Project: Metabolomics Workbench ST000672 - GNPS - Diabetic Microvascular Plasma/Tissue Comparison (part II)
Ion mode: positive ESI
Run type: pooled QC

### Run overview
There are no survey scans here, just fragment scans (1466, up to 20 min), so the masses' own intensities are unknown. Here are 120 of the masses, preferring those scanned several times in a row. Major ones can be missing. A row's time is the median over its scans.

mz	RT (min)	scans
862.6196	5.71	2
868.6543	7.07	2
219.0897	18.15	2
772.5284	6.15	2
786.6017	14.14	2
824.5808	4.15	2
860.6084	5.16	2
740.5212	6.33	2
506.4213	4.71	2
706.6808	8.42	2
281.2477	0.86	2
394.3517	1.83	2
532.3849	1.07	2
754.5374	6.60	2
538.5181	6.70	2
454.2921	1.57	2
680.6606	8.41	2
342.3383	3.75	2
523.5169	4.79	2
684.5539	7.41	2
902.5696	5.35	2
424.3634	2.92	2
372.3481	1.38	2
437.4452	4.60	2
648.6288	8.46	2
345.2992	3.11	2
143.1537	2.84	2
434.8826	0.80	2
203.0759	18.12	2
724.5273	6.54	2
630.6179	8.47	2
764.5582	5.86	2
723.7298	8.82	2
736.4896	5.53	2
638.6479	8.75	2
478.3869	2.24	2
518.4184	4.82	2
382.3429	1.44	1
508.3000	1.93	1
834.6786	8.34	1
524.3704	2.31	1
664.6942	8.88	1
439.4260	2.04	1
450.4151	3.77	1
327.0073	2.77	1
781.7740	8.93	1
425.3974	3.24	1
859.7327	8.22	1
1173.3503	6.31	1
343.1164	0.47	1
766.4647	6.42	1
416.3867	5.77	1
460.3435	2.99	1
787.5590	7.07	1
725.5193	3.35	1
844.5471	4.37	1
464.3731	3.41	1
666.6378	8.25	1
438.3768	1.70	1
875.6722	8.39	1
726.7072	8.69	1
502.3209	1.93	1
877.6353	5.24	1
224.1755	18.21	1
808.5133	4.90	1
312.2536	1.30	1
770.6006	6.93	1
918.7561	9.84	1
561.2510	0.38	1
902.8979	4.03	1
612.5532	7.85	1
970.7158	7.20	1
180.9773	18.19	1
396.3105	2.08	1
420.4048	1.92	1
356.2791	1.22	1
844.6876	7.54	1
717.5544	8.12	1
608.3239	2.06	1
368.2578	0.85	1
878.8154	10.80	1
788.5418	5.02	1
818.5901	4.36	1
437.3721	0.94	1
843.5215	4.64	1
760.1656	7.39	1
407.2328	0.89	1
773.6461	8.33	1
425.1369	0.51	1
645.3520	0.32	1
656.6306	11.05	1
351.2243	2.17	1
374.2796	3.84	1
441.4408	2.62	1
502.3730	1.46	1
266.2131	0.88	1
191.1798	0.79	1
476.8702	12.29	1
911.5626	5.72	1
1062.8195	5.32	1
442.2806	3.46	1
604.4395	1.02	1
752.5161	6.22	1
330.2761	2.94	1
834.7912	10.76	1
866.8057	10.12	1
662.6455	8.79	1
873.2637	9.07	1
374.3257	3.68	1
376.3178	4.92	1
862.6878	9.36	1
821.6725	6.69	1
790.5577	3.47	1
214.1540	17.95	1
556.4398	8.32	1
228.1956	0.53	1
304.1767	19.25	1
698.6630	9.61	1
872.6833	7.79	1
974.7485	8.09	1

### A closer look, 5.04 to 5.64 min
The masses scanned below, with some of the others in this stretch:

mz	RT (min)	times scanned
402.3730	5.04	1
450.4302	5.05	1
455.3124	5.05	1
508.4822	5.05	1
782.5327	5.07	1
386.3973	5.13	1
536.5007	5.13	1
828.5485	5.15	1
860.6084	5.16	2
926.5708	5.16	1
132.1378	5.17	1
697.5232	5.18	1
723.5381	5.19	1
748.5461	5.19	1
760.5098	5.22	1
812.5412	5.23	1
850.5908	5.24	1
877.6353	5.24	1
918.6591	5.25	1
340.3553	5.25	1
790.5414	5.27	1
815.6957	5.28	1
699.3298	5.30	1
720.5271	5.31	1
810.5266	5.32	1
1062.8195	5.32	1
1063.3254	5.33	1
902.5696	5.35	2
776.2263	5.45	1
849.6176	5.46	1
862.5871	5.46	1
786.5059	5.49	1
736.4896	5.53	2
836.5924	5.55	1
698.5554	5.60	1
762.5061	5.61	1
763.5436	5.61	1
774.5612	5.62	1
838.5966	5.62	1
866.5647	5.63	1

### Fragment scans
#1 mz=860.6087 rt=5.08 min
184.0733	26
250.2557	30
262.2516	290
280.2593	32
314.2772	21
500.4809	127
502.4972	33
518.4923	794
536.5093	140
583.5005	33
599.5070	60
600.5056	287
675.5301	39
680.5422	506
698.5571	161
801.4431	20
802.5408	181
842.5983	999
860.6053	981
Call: Neutral losses: H2O to 842.5983, C6H10O5 to 698.5571. Assigned product ions: 842.5983 C46H84NO12+, 698.5571 C40H76NO8+, 518.4923 C34H64NO2+, 262.2516 C18H32N+. Tentatively the lipid Hex2Cer 34:2;O2 (C46H85NO13, [M+H]+). (p = 0.79)

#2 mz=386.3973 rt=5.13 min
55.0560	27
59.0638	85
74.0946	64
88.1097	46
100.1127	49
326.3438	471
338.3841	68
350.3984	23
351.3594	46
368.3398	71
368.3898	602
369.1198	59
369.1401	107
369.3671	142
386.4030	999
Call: Candidate ion formulas, none certain: C24H52NO2+, score 0.90. If right, neutral C24H51NO2, [M+H]+. Under C24H52NO2+: fragments: 368.3898 C24H50NO+, 326.3438 C21H44NO+. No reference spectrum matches.

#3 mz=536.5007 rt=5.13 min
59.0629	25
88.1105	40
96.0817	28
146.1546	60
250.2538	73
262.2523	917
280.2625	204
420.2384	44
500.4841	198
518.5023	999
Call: Assigned product ions: 500.4841 C34H62NO+, 280.2625 C18H34NO+, 262.2523 C18H32N+. Composition C34H66NO3+; not identified further. (p = 1.00) Class: Fatty Acyls.

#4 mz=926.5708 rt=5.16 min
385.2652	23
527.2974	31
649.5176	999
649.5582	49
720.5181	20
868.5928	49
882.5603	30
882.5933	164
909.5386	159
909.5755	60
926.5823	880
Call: phosphatidylinositol; PI 40:7; C49H81O13P; [M+NH4]+.

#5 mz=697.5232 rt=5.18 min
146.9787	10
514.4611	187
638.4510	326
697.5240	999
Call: Lipid SM 32:1;O2 (C37H75N2O6P, [M+Na]+); chains and positions are not fixed. (p = 0.96)

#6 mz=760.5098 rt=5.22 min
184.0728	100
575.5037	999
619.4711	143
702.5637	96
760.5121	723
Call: Peaks explained: 619.4711 C34H68O7P+, 575.5037 C37H67O4+. phosphatidylserine; PS 34:2; C40H74NO10P; [M+H]+.

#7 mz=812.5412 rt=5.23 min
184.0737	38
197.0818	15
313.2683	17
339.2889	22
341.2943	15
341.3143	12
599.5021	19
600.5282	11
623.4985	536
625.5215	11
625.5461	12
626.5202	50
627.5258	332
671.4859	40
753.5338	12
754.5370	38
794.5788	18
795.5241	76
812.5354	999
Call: Level 3: PG 38:6 | C44H75O10P | [M+NH4]+.

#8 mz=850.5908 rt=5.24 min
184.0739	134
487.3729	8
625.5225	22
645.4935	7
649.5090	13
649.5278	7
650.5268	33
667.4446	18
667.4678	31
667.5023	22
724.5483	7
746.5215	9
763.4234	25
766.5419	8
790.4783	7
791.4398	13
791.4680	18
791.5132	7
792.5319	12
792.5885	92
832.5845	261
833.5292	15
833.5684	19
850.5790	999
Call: Neutral losses: H2O to 832.5845. Likely the lipid PC 40:6;O (C48H84NO9P, [M+H]+). A better scan would help confirm this. (p = 0.70)

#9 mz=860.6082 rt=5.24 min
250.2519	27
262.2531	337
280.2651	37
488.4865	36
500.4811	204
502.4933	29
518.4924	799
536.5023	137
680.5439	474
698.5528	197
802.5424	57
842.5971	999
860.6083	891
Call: Fragment formulas: 842.5971 C46H84NO12+, 698.5528 C40H76NO8+, 536.5023 C34H66NO3+, 518.4924 C34H64NO2+, 500.4811 C34H62NO+, 262.2531 C18H32N+. Composition C46H86NO13+; not identified further. (p = 1.00) Class: Sphingolipids.

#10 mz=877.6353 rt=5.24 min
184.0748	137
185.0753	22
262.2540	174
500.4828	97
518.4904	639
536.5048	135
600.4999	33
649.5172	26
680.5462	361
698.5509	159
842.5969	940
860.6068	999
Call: Assigned ions: 860.6068 C46H86NO13+, 842.5969 C46H84NO12+, 518.4904 C34H64NO2+. Likely formula C46H85NO13 ([M+NH4]+, ion C46H89N2O13+). (p = 0.97) Class: Sphingolipids.

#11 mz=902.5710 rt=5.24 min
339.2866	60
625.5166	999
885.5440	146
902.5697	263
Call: Likely formula C47H81O13P ([M+NH4]+, ion C47H85NO13P+). (p = 1.00)

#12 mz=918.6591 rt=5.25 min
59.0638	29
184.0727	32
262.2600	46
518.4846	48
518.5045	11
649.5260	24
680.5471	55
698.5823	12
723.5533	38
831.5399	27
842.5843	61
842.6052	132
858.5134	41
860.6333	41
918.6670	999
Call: Composition C48H92N3O13+; not identified further. This ion alone may not settle the call. (p = 0.95)

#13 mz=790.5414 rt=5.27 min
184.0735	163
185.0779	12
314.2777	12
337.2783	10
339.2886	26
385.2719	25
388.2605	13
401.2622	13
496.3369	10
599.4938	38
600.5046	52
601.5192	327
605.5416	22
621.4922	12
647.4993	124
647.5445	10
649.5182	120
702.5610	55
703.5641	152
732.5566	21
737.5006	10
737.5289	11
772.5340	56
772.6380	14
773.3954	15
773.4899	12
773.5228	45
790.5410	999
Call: Neutral losses: H2O to 772.5340. Best ion formula, uncertain: C45H77NO8P+. A better scan would help confirm this. (p = 0.51)

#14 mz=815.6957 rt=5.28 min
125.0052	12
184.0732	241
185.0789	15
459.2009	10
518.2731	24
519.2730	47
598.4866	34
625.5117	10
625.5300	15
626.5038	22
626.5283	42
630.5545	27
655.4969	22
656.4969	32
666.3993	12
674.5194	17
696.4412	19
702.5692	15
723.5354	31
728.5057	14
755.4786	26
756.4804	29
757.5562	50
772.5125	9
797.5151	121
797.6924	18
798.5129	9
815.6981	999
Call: Peaks explained: 797.6924 C47H94N2O5P+, 626.5283 C37H73NO4P+, 184.0732 C5H15NO4P+. sphingomyelin; SM 42:1;O2; C47H95N2O6P; [M+H]+.

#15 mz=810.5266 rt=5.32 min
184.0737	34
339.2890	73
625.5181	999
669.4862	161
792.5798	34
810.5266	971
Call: Fragment formulas: 669.4862 C38H70O7P+, 339.2890 C21H39O3+. PS 38:5, C44H76NO10P, [M+H]+; phosphatidylserine by its class-specific fragments.

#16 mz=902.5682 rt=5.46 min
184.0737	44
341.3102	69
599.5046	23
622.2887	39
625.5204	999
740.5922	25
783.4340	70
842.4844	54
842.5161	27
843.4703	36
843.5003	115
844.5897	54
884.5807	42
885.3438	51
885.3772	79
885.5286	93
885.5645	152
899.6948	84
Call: Neutral losses: C3H9N to 843.5003. Likely formula C47H81O13P ([M+NH4]+, ion C47H85NO13P+). A better scan would help confirm this. (p = 0.75)

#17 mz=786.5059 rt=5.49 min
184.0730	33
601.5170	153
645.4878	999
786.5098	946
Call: Level 3: PE 40:9 | C45H72NO8P | [M+H]+.

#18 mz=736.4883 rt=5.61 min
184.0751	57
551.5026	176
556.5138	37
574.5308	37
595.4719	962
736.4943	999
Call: Assigned ions: 551.5026 C35H67O4+, 184.0751 C12H10NO+. Composition C41H71NO8P+; not identified further. (p = 0.99) Class: Glycerophospholipids.

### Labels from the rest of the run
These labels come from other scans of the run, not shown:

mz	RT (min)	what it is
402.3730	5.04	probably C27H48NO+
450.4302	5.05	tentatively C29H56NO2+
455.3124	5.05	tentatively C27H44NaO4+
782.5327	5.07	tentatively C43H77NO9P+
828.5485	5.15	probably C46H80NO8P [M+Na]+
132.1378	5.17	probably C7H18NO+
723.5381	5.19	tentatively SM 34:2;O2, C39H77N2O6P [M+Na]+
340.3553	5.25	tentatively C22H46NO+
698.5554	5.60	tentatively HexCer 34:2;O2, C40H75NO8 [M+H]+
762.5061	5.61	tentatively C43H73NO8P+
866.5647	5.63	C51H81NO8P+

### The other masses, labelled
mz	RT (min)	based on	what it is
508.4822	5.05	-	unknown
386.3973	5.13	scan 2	unknown
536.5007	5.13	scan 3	C34H66NO3+
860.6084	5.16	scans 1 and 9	tentatively Hex2Cer 34:2;O2, C46H85NO13 [M+H]+
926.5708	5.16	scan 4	PI 40:7, C49H81O13P [M+NH4]+
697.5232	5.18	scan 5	SM 32:1;O2, C37H75N2O6P [M+Na]+
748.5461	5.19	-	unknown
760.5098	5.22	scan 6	PS 34:2, C40H74NO10P [M+H]+
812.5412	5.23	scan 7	PG 38:6 or its isomer BMP, C44H75O10P [M+NH4]+
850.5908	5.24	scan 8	likely PC 40:6;O, C48H84NO9P [M+H]+
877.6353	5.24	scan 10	probably C46H85NO13 [M+NH4]+
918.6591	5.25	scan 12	probably C48H92N3O13+
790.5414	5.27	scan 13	tentatively C45H77NO8P+
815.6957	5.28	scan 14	SM 42:1;O2, C47H95N2O6P [M+H]+
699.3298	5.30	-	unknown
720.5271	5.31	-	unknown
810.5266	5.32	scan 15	PS 38:5, C44H76NO10P [M+H]+
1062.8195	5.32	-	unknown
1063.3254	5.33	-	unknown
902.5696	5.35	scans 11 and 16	probably C47H81O13P [M+NH4]+
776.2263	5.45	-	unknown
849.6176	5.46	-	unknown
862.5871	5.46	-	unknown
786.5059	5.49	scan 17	PE 40:9, C45H72NO8P [M+H]+
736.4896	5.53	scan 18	C41H71NO8P+
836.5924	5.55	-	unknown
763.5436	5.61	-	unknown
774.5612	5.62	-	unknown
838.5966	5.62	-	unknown